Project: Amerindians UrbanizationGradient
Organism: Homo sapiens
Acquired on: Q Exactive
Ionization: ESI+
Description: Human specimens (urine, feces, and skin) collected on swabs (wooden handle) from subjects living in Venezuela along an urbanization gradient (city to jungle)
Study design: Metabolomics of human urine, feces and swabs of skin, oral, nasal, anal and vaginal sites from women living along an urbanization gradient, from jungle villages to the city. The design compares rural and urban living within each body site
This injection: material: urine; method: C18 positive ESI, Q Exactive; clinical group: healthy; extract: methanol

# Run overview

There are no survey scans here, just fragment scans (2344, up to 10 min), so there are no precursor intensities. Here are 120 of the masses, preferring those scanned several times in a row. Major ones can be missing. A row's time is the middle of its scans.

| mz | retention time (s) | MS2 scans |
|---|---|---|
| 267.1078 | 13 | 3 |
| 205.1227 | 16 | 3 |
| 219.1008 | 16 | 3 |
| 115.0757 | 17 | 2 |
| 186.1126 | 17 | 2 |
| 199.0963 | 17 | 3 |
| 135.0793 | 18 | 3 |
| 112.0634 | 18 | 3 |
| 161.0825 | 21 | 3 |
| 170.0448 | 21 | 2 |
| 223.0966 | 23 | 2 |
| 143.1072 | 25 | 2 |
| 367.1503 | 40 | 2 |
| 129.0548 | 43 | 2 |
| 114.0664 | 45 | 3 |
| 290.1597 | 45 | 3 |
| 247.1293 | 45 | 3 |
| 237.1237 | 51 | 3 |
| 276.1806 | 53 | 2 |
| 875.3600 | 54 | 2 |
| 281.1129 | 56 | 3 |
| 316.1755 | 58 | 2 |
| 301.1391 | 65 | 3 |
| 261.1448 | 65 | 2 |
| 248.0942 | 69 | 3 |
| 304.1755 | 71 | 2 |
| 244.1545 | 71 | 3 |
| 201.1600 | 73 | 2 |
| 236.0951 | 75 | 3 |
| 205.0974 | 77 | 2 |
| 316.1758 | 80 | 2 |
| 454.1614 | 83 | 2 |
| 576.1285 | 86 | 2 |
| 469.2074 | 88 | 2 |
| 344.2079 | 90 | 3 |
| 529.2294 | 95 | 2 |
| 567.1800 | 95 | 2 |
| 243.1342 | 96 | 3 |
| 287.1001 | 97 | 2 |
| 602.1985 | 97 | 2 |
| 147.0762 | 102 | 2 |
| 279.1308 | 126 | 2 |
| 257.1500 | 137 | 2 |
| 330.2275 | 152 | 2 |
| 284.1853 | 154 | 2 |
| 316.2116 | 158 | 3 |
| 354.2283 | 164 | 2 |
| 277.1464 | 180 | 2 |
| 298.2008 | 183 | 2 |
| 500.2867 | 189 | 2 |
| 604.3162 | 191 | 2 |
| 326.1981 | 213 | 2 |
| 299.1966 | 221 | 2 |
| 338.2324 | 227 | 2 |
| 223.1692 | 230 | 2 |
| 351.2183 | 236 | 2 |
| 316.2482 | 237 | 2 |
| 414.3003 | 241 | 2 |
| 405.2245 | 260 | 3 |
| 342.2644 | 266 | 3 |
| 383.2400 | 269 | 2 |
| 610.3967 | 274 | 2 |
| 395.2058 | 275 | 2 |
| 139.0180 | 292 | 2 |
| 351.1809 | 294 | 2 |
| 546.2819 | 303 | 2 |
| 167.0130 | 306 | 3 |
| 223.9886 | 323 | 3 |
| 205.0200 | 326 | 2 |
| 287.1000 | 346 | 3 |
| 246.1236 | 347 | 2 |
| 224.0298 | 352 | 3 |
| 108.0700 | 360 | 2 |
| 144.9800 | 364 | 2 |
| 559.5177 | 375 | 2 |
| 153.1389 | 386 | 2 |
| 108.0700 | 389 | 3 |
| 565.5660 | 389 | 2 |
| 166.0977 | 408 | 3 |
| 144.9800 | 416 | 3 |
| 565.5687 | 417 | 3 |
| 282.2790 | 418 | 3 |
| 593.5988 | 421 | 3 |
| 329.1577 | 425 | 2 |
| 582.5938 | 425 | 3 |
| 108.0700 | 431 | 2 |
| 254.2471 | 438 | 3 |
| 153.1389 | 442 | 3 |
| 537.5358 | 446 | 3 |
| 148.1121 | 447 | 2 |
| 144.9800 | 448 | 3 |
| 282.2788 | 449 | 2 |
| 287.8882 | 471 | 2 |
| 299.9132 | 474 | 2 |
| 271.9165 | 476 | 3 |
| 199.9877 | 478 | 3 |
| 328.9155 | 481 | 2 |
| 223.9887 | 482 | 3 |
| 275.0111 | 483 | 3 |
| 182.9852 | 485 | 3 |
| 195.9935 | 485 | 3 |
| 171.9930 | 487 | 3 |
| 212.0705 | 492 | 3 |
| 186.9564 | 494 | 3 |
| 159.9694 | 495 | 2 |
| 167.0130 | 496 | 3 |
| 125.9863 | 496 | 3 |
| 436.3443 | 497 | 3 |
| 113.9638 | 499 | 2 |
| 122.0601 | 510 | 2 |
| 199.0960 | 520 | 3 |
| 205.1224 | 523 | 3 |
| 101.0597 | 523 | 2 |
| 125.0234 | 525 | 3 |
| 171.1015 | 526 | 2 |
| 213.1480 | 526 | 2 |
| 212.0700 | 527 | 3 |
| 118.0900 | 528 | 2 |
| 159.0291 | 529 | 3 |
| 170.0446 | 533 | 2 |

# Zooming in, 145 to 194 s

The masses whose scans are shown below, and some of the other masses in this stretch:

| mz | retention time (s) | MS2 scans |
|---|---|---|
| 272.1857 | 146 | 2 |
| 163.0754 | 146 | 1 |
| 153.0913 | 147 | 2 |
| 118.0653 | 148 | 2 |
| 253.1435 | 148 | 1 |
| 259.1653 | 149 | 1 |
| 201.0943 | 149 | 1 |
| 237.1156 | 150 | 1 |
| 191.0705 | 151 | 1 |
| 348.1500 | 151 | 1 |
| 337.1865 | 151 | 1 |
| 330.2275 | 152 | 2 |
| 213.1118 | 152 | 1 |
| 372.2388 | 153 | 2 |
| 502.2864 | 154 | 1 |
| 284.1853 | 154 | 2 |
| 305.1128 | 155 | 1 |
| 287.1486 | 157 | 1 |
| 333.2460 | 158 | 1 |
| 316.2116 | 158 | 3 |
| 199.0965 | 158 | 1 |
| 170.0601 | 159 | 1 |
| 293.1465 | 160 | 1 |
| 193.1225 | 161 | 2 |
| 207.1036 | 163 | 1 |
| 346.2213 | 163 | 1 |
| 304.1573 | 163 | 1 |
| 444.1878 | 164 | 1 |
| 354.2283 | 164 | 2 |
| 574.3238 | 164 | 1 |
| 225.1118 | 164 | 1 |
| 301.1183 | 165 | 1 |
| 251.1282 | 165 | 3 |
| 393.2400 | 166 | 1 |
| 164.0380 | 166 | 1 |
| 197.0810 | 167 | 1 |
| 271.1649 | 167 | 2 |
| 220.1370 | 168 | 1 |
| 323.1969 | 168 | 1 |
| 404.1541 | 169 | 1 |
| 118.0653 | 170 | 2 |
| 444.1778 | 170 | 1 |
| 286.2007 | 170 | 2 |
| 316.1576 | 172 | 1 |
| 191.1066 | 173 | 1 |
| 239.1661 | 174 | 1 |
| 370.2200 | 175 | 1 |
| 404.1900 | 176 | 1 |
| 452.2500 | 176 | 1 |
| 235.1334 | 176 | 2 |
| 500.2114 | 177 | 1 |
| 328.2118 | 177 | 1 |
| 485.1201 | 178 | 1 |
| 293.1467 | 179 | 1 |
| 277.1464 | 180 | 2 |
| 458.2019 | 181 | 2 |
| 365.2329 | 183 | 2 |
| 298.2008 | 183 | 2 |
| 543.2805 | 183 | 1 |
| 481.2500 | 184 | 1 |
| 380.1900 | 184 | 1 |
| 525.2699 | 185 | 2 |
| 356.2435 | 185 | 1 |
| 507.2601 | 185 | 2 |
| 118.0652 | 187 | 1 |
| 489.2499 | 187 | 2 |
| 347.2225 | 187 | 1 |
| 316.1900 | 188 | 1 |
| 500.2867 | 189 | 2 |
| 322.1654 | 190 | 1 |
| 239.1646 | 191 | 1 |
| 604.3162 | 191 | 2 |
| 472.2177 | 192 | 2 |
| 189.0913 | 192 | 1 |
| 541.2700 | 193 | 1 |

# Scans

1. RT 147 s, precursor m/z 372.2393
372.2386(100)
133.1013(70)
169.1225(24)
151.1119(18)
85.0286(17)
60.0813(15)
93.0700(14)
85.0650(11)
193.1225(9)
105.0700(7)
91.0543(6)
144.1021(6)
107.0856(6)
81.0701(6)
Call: C19H34NO6+; most likely C19H33NO6 as [M+H]+. No structure assigned. A better scan would help confirm this.
Peak assignments: 372.2386 = precursor | 193.1225 = C12H17O2+ | 169.1225 = C10H17O2+ | 151.1119 = C10H15O+ | 144.1021 = C7H14NO2+ | 133.1013 = C10H13+ | 107.0856 = C8H11+ | 105.0700 = C8H9+ | 93.0700 = C7H9+ | 91.0543 = C7H7+ | 85.0650 = C5H9O+ | 85.0286 = C4H5O2+ | 81.0701 = C6H9+ | 60.0813 = C3H10N+

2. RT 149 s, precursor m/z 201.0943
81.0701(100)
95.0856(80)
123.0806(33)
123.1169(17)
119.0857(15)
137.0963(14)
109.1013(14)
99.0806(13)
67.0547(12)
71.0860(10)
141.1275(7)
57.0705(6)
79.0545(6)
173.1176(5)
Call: Ion formula C10H17O2S+; adduct and structure open.
Peak assignments: 141.1275 = C9H17O+ | 137.0963 = C9H13O+ | 123.1169 = C9H15+ | 123.0806 = C8H11O+ | 119.0857 = C9H11+ | 109.1013 = C8H13+ | 99.0806 = C6H11O+ | 95.0856 = C7H11+ | 81.0701 = C6H9+ | 79.0545 = C6H7+ | 71.0860 = C5H11+ | 67.0547 = C5H7+ | 57.0705 = C4H9+

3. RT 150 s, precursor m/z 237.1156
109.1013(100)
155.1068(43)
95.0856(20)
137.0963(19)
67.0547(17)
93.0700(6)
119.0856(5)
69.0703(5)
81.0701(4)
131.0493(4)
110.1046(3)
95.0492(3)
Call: C10H21O4S+; most likely C10H20O4S as [M+H]+. No structure assigned. Likely class: Hydroxy acids and derivatives.
Peak assignments: 155.1068 = C9H15O2+ | 137.0963 = C9H13O+ | 119.0856 = C9H11+ | 109.1013 = C8H13+ | 95.0856 = C7H11+ | 93.0700 = C7H9+ | 69.0703 = C5H9+ | 67.0547 = C5H7+
Candidates for C10H20O4S [M+H]+, with the chance of each: C[S+]([O-])CCCCCCC(O)CC(=O)O (in silico) 0.07 | C[S+]([O-])CCCCCC(O)CCC(=O)O (in silico) 0.04 | not listed 0.89

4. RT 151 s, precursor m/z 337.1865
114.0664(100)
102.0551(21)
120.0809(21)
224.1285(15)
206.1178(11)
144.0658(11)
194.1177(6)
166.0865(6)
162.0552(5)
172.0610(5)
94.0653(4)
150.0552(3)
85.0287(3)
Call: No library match. Ranked ion formulas (unconfirmed): C16H25N4O4+ 0.13. Fragments with one fitting formula: 144.0658 C6H10NO3+, 120.0809 C8H10N+, 114.0664 C4H8N3O+, 102.0551 C4H8NO2+. Commonly read as 120.0809 (phenylalanine immonium), though other structures fit.

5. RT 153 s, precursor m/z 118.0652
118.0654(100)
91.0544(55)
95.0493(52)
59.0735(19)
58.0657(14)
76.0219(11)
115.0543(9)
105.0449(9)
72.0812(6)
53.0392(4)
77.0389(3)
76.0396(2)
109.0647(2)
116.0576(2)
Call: Ion formula C8H8N+; adduct and structure open.

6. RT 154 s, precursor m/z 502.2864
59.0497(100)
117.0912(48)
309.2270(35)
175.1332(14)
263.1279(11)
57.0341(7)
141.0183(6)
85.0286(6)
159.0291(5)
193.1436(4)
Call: C21H44NO12+; most likely C21H40O12 as [M+NH4]+. No structure assigned. Likely class: Organooxygen compounds.
Peak assignments: 309.2270 = C15H33O6+ | 263.1279 = C15H19O4+ | 175.1332 = C9H19O3+ | 159.0291 = C6H7O5+ | 141.0183 = C6H5O4+ | 117.0912 = C6H13O2+ | 85.0286 = C4H5O2+ | 59.0497 = C3H7O+ | 57.0341 = C3H5O+

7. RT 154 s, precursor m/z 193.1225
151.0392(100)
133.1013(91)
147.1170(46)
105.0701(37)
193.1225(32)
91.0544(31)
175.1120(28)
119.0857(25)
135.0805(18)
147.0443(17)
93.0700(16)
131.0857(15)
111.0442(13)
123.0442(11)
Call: Ion formula C12H17O2+; adduct and structure open. May be an in-source fragment.
Peak assignments: 193.1225 = precursor | 175.1120 = C12H15O+ | 147.1170 = C11H15+ | 135.0805 = C9H11O+ | 133.1013 = C10H13+ | 131.0857 = C10H11+ | 123.0442 = C7H7O2+ | 119.0857 = C9H11+ | 111.0442 = C6H7O2+ | 105.0701 = C8H9+ | 93.0700 = C7H9+ | 91.0544 = C7H7+

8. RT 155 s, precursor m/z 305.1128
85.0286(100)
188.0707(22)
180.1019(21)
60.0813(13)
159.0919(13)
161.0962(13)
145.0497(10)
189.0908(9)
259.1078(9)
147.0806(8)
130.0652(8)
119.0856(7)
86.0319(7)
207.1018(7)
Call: Formula only (level 4): C15H16N2O5, [M+H]+.
Peak assignments: 259.1078 = C14H15N2O3+ | 207.1018 = C12H15O3+ | 189.0908 = C12H13O2+ | 188.0707 = C11H10NO2+ | 180.1019 = C10H14NO2+ | 161.0962 = C11H13O+ | 159.0919 = C10H11N2+ | 147.0806 = C10H11O+ | 145.0497 = C6H9O4+ | 130.0652 = C9H8N+ | 119.0856 = C9H11+ | 85.0286 = C4H5O2+ | 60.0813 = C3H10N+

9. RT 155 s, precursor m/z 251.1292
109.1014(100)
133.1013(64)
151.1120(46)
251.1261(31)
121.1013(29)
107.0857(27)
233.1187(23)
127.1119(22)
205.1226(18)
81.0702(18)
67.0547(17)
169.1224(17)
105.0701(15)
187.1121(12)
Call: Ion formula C14H19O4+; adduct and structure open. A better scan would help confirm this.
Peak assignments: 251.1261 = precursor | 233.1187 = C14H17O3+ | 205.1226 = C13H17O2+ | 187.1121 = C13H15O+ | 169.1224 = C10H17O2+ | 151.1120 = C10H15O+ | 133.1013 = C10H13+ | 127.1119 = C8H15O+ | 121.1013 = C9H13+ | 109.1014 = C8H13+ | 107.0857 = C8H11+ | 105.0701 = C8H9+ | 81.0702 = C6H9+ | 67.0547 = C5H7+

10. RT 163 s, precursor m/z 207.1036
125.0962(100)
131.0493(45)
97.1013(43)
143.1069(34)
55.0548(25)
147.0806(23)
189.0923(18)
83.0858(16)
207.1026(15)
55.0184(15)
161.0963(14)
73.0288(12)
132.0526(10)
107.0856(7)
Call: C12H15O3+; most likely C12H14O3 as [M+H]+. No structure assigned.
Peak assignments: 207.1026 = precursor | 161.0963 = C11H13O+ | 147.0806 = C10H11O+ | 131.0493 = C9H7O+ | 125.0962 = C8H13O+ | 107.0856 = C8H11+ | 83.0858 = C6H11+ | 73.0288 = C3H5O2+ | 55.0548 = C4H7+ | 55.0184 = C3H3O+

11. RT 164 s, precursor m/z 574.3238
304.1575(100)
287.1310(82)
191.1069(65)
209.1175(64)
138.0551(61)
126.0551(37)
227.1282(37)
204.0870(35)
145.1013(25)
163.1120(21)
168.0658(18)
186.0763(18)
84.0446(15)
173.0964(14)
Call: Tentative composition C28H48NO11+.
Peak assignments: 287.1310 = C20H17NO+• | 227.1282 = C12H19O4+ | 209.1175 = C12H17O3+ | 204.0870 = C8H14NO5+ | 191.1069 = C12H15O2+ | 186.0763 = C8H12NO4+ | 173.0964 = C12H13O+ | 168.0658 = C8H10NO3+ | 163.1120 = C11H15O+ | 145.1013 = C11H13+ | 138.0551 = C7H8NO2+ | 126.0551 = C6H8NO2+ | 84.0446 = C4H6NO+

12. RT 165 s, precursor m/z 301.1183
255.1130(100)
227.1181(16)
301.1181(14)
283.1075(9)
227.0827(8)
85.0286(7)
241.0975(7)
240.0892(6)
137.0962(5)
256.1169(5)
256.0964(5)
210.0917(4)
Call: C16H17N2O4+; most likely C16H16N2O4 as [M+H]+. No structure assigned.
Peak assignments: 301.1181 = precursor | 283.1075 = C16H15N2O3+ | 256.0964 = C15H14NO3+ | 255.1130 = C15H15N2O2+ | 241.0975 = C14H13N2O2+ | 227.1181 = C14H15N2O+ | 227.0827 = C13H11N2O2+ | 137.0962 = C9H13O+ | 85.0286 = C4H5O2+
Candidates for C16H16N2O4 [M+H]+, with the chance of each: C=CC1=C(C)C(=CC2=C(C)C(=CCC(=O)O)C(=O)N2)NC1=O (in silico) 0.05 | C=CC1=C(C)C(=O)NC1=CC1=C(C)C(=CCC(=O)O)C(=O)N1 (in silico) 0.05 | not listed 0.90

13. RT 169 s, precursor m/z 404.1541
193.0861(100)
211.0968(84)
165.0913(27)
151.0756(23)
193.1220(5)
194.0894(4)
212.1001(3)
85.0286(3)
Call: Ion formula C17H26NO10+; adduct and structure open. Likely class: Organooxygen compounds.
Peak assignments: 211.0968 = C11H15O4+ | 193.1220 = C12H17O2+ | 193.0861 = C11H13O3+ | 165.0913 = C10H13O2+ | 151.0756 = C9H11O2+

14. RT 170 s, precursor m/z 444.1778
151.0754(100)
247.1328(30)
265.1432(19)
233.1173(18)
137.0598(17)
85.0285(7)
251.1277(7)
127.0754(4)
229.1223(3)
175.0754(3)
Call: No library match. Ranked ion formulas (unconfirmed): C22H26N3O7+ 0.20. Fragments with one fitting formula: 85.0285 C4H5O2+.

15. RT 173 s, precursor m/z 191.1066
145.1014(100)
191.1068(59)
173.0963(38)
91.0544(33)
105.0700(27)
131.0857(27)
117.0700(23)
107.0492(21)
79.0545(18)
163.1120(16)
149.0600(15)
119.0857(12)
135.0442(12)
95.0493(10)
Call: Level 3: C12H14O2 | [M+H]+ | CCC=Cc1oc(O)c2c1CCC=C2 or isomer.
Peak assignments: 191.1068 = precursor | 173.0963 = C12H13O+ | 163.1120 = C11H15O+ | 149.0600 = C9H9O2+ | 145.1014 = C11H13+ | 135.0442 = C8H7O2+ | 131.0857 = C10H11+ | 119.0857 = C9H11+ | 117.0700 = C9H9+ | 107.0492 = C7H7O+ | 105.0700 = C8H9+ | 95.0493 = C6H7O+ | 91.0544 = C7H7+ | 79.0545 = C6H7+

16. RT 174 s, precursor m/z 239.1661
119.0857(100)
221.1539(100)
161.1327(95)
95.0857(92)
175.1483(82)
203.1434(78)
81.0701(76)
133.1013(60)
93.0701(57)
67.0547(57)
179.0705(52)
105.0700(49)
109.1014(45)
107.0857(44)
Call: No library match. Formula: undetermined. Fragments with one fitting formula: 161.1327 C12H17+, 133.1013 C10H13+, 119.0857 C9H11+, 109.1014 C8H13+, 107.0857 C8H11+, 105.0700 C8H9+, 95.0857 C7H11+, 93.0701 C7H9+, 81.0701 C6H9+, 67.0547 C5H7+.

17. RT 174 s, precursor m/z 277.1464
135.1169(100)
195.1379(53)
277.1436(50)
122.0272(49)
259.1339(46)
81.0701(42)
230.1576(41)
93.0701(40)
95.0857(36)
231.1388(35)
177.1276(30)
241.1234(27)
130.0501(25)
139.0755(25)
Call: Tentative composition C16H21O4+.
Peak assignments: 277.1436 = precursor | 259.1339 = C16H19O3+ | 241.1234 = C16H17O2+ | 231.1388 = C15H19O2+ | 195.1379 = C12H19O2+ | 177.1276 = C12H17O+ | 139.0755 = C8H11O2+ | 135.1169 = C10H15+ | 95.0857 = C7H11+ | 93.0701 = C7H9+ | 81.0701 = C6H9+

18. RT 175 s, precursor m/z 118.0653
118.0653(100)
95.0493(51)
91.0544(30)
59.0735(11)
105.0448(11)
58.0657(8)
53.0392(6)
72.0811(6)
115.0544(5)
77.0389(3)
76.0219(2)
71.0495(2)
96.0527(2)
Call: Ion formula C8H8N+; adduct and structure open.

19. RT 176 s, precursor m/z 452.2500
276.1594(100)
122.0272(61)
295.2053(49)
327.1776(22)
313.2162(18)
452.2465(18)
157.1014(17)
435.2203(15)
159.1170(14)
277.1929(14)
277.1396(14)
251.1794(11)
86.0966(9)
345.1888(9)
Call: C24H38NO5S+; most likely C24H37NO5S as [M+H]+. No structure assigned. Likely class: Steroids and steroid derivatives.
Peak assignments: 452.2465 = precursor | 435.2203 = C24H35O5S+ | 345.1888 = C21H29O2S+ | 327.1776 = C21H27OS+ | 313.2162 = C21H29O2+ | 295.2053 = C21H27O+ | 276.1594 = C16H22NO3+ | 251.1794 = C19H23+ | 159.1170 = C12H15+ | 157.1014 = C12H13+ | 122.0272 = C3H8NO2S+ | 86.0966 = C5H12N+

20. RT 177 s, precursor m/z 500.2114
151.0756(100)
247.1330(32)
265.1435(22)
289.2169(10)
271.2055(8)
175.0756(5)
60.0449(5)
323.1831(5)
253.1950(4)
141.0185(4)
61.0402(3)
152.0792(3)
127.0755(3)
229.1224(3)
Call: C23H34NO11+; most likely C23H30O11 as [M+NH4]+. No structure assigned.
Peak assignments: 289.2169 = C19H29O2+ | 271.2055 = C19H27O+ | 265.1435 = C15H21O4+ | 253.1950 = C19H25+ | 247.1330 = C15H19O3+ | 175.0756 = C11H11O2+ | 151.0756 = C9H11O2+

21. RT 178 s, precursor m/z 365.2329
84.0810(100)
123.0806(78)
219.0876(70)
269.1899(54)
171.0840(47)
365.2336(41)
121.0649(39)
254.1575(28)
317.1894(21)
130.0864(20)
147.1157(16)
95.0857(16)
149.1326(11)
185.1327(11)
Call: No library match. Formula: undetermined. Fragments with one fitting formula: 149.1326 C11H17+, 130.0864 C6H12NO2+, 123.0806 C8H11O+, 121.0649 C8H9O+, 95.0857 C7H11+, 84.0810 C5H10N+. Commonly read as 84.0810 (lysine or pipecolate immonium), though other structures fit.

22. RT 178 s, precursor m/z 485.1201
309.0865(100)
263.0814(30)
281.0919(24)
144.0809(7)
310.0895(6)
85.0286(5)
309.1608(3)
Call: C23H21N2O10+; most likely C23H20N2O10 as [M+H]+. No structure assigned.
Peak assignments: 309.0865 = C17H13N2O4+ | 281.0919 = C16H13N2O3+ | 263.0814 = C16H11N2O2+ | 144.0809 = C10H10N+ | 85.0286 = C4H5O2+
Candidates for C23H20N2O10 [M+H]+, with the chance of each: O=C(OC1OC(C(=O)O)C(O)C(O)C1O)c1cc2c([nH]c3ccccc32)c(-c2ccc(CO)o2)n1 (in silico) 0.13 | O=C(O)c1cc2c3ccccc3n(C3OC(C(=O)O)C(O)C(O)C3O)c2c(-c2ccc(CO)o2)n1 (in silico) 0.03 | not listed 0.84

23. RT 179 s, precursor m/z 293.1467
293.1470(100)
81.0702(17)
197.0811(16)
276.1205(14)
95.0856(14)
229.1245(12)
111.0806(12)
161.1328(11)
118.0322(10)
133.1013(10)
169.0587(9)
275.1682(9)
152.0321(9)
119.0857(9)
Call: Tentative composition C13H22N2NaO4+. This ion alone may not settle the call.
Peak assignments: 293.1470 = precursor | 276.1205 = C13H19NNaO4+ | 197.0811 = C10H13O4+ | 169.0587 = C5H10N2NaO3+ | 161.1328 = C12H17+ | 152.0321 = C5H7NNaO3+ | 133.1013 = C10H13+ | 119.0857 = C9H11+ | 111.0806 = C7H11O+ | 95.0856 = C7H11+ | 81.0702 = C6H9+

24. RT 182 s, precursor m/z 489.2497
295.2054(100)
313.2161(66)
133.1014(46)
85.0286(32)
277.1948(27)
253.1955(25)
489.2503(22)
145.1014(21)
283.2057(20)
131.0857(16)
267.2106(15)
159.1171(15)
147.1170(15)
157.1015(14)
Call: Ion formula C27H37O8+; adduct and structure open. Likely class: Steroids and steroid derivatives.
Peak assignments: 489.2503 = precursor | 313.2161 = C21H29O2+ | 295.2054 = C21H27O+ | 283.2057 = C20H27O+ | 277.1948 = C21H25+ | 267.2106 = C20H27+ | 253.1955 = C19H25+ | 159.1171 = C12H15+ | 157.1015 = C12H13+ | 147.1170 = C11H15+ | 145.1014 = C11H13+ | 133.1014 = C10H13+ | 131.0857 = C10H11+ | 85.0286 = C4H5O2+
Candidates, with the chance of each: CC12CC(=O)C3C(CCC4CC(O)CCC43C)C1CCC2C(=O)COC1OC(C(=O)O)C(O)C(O)C1O as [M+H-2H2O]+ 0.13 | C#CC1(OC2OC(C(=O)O)C(O)C(O)C2O)CCC2C3CCC4=CC(=O)CCC4C3CCC21CC as [M+H]+ 0.03 | CC12CC(=O)C3C(CCC4CC(OC5OC(C(=O)O)C(O)C(O)C5O)CCC43C)C1CCC2C(=O)CO as [M+H-2H2O]+ 0.03 | not listed 0.81

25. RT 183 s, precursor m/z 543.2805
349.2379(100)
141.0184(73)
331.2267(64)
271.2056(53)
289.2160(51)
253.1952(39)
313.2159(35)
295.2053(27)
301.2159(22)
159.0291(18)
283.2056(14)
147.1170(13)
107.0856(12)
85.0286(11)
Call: C27H43O11+; most likely C27H42O11 as [M+H]+. No structure assigned. Likely class: Steroids and steroid derivatives.
Peak assignments: 349.2379 = C21H33O4+ | 331.2267 = C21H31O3+ | 313.2159 = C21H29O2+ | 301.2159 = C20H29O2+ | 295.2053 = C21H27O+ | 289.2160 = C19H29O2+ | 283.2056 = C20H27O+ | 271.2056 = C19H27O+ | 253.1952 = C19H25+ | 159.0291 = C6H7O5+ | 147.1170 = C11H15+ | 141.0184 = C6H5O4+ | 107.0856 = C8H11+ | 85.0286 = C4H5O2+
Candidates for C27H42O11 [M+H]+, with the chance of each: CC12CCC(OC3OC(C(=O)O)C(O)C(O)C3O)CC1CCC1C2C(=O)CC2(C)C1CCC2(O)C(O)CO 0.16 | Cortolone-3-glucuronide, CC12CC(OC3OC(C(=O)O)C(O)C(O)C3O)CCC1CCC1C2C(=O)CC2(C)C1CCC2(O)C(O)CO 0.07 | CC12CCC(O)CC1CCC1C2C(O)CC2(C)C1CCC2(O)C(=O)COC1OC(C(=O)O)C(O)C(O)C1O 0.04 | not listed 0.73

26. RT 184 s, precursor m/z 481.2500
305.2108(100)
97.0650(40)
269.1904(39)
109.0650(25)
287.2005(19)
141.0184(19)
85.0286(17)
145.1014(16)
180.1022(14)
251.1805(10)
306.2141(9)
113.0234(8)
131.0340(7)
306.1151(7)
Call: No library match. Ranked ion formulas (unconfirmed): C19H37N4O10+ 0.10. Fragments with one fitting formula: 145.1014 C11H13+, 113.0234 C5H5O3+, 109.0650 C7H9O+, 97.0650 C6H9O+, 85.0286 C4H5O2+.

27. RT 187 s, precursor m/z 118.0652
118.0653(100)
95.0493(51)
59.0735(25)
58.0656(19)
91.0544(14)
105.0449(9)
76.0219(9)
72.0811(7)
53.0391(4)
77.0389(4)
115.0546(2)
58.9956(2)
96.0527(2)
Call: Ion formula C8H8N+; adduct and structure open.

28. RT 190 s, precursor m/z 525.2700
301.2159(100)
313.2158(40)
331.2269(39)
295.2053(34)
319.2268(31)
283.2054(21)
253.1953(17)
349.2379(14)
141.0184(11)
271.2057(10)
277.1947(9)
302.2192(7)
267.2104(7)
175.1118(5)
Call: Appears at about the same time as scan 25, and the two masses fit one molecule, C27H42O11, as [M+H]+ there and [M+H-H2O]+ here. The ion is then C27H41O10+.
Peak assignments: 349.2379 = C21H33O4+ | 331.2269 = C21H31O3+ | 319.2268 = C20H31O3+ | 313.2158 = C21H29O2+ | 301.2159 = C20H29O2+ | 295.2053 = C21H27O+ | 283.2054 = C20H27O+ | 277.1947 = C21H25+ | 271.2057 = C19H27O+ | 267.2104 = C20H27+ | 253.1953 = C19H25+ | 175.1118 = C12H15O+ | 141.0184 = C6H5O4+
Candidates for C27H40O10 [M+H]+, with the chance of each: CC12CC(=O)C3C(CCC4CC(O)CCC43C)C1CCC2C(=O)COC1OC(C(=O)O)C(O)C(O)C1O 0.08 | CC12CC(=O)C3C(CCC4CC(OC5OC(C(=O)O)C(O)C(O)C5O)CCC43C)C1CCC2C(=O)CO 0.07 | CC12CCC(=O)CC1CCC1C2CCC2(C)C1CCC2(O)C(=O)COC1OC(C(=O)O)C(O)C(O)C1O (in silico) 0.03 | not listed 0.82

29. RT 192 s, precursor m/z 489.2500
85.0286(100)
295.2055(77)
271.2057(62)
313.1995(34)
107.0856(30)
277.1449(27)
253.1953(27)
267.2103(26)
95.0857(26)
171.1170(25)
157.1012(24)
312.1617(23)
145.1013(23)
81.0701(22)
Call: Ion formula C27H37O8+; adduct and structure open. Likely class: Steroids and steroid derivatives. A better scan would help confirm this.
Peak assignments: 295.2055 = C21H27O+ | 277.1449 = C16H21O4+ | 271.2057 = C19H27O+ | 267.2103 = C20H27+ | 253.1953 = C19H25+ | 171.1170 = C13H15+ | 157.1012 = C12H13+ | 145.1013 = C11H13+ | 107.0856 = C8H11+ | 95.0857 = C7H11+ | 85.0286 = C4H5O2+ | 81.0701 = C6H9+
Candidates, with the chance of each: CC12CC(=O)C3C(CCC4CC(O)CCC43C)C1CCC2C(=O)COC1OC(C(=O)O)C(O)C(O)C1O as [M+H-2H2O]+ 0.11 | C#CC1(OC2OC(C(=O)O)C(O)C(O)C2O)CCC2C3CCC4=CC(=O)CCC4C3CCC21CC as [M+H]+ 0.03 | CC12CC(=O)C3C(CCC4CC(OC5OC(C(=O)O)C(O)C(O)C5O)CCC43C)C1CCC2C(=O)CO as [M+H-2H2O]+ 0.03 | not listed 0.83

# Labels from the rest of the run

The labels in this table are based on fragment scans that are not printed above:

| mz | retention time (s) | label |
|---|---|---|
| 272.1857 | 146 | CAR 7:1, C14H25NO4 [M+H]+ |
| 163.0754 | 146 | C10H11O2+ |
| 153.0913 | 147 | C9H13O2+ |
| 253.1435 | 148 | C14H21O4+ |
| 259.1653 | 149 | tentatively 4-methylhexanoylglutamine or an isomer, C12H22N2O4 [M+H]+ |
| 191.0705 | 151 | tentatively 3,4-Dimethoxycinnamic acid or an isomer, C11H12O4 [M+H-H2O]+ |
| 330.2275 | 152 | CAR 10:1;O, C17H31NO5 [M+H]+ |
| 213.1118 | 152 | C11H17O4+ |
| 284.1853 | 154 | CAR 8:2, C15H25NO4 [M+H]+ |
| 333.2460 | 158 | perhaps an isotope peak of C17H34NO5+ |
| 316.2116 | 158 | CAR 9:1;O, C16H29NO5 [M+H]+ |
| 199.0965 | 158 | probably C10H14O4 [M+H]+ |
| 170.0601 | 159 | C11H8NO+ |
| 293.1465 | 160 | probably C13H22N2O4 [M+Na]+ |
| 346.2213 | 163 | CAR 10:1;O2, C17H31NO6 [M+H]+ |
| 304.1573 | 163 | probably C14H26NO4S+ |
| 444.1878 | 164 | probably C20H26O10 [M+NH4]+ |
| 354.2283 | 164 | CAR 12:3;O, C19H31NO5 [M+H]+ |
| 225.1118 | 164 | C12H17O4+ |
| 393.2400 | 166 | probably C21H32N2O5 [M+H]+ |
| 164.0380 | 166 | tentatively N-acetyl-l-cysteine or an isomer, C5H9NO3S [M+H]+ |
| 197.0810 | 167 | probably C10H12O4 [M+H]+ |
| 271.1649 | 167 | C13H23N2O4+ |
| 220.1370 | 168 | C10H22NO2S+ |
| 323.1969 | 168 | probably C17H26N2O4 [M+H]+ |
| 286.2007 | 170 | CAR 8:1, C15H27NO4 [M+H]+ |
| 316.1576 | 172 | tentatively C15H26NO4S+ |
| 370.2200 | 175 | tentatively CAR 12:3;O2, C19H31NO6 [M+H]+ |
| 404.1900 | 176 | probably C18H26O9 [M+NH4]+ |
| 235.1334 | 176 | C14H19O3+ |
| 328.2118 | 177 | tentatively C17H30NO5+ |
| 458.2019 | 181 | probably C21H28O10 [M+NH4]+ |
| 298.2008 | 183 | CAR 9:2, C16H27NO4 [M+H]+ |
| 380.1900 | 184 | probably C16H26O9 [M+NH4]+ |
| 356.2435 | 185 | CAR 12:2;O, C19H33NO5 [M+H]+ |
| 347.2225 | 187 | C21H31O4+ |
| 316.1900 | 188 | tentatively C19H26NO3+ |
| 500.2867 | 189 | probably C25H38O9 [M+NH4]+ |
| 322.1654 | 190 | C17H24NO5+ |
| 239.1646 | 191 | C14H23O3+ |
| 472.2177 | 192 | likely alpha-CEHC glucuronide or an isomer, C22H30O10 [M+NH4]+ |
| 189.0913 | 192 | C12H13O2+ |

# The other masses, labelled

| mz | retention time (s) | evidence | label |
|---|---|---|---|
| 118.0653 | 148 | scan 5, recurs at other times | probably C8H8N+ (perhaps background, or a peak's tail) |
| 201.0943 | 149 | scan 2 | C10H17O2S+ |
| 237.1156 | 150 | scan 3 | probably C10H20O4S [M+H]+ |
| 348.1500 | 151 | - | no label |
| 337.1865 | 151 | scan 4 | no label |
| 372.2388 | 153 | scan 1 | probably C19H33NO6 [M+H]+ |
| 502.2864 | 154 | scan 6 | probably C21H40O12 [M+NH4]+ |
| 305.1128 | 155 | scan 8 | probably C15H16N2O5 [M+H]+ |
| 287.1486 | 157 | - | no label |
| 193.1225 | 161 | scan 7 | C12H17O2+ |
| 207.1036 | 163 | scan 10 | probably C12H14O3 [M+H]+ |
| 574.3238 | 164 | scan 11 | tentatively C28H48NO11+ |
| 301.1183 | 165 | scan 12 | probably C16H16N2O4 [M+H]+ |
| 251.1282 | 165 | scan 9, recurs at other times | probably C14H19O4+ (perhaps background, or a peak's tail) |
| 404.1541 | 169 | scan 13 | C17H26NO10+ |
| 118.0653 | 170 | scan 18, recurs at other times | probably C8H8N+ (perhaps background, or a peak's tail) |
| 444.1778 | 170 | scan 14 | no label |
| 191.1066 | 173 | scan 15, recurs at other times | tentatively CCC=Cc1oc(O)c2c1CCC=C2 or an isomer, C12H14O2 [M+H]+ (perhaps background, or a peak's tail) |
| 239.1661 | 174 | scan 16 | no label |
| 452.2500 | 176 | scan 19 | probably C24H37NO5S [M+H]+ |
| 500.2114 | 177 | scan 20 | probably C23H30O11 [M+NH4]+ |
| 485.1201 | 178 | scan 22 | probably C23H20N2O10 [M+H]+ |
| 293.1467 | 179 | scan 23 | tentatively C13H22N2NaO4+ |
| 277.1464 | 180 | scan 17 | tentatively C16H21O4+ |
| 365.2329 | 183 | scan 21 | no label |
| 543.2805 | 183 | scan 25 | probably C27H42O11 [M+H]+ |
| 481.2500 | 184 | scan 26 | no label |
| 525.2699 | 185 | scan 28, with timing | probably [M+H-H2O]+ of the molecule that gives 543.2805 (C27H42O11) |
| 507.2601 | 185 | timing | probably [M+H-2H2O]+ of the molecule that gives 543.2805 (C27H42O11) |
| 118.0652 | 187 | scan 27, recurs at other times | probably C8H8N+ (perhaps background, or a peak's tail) |
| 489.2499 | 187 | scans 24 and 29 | C27H37O8+ |
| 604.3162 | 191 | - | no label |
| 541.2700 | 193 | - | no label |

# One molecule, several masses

- At 183 s, 3 masses probably come from one molecule, C27H42O11: 543.2805 [M+H]+, 525.2699 [M+H-H2O]+ and 507.2601 [M+H-2H2O]+.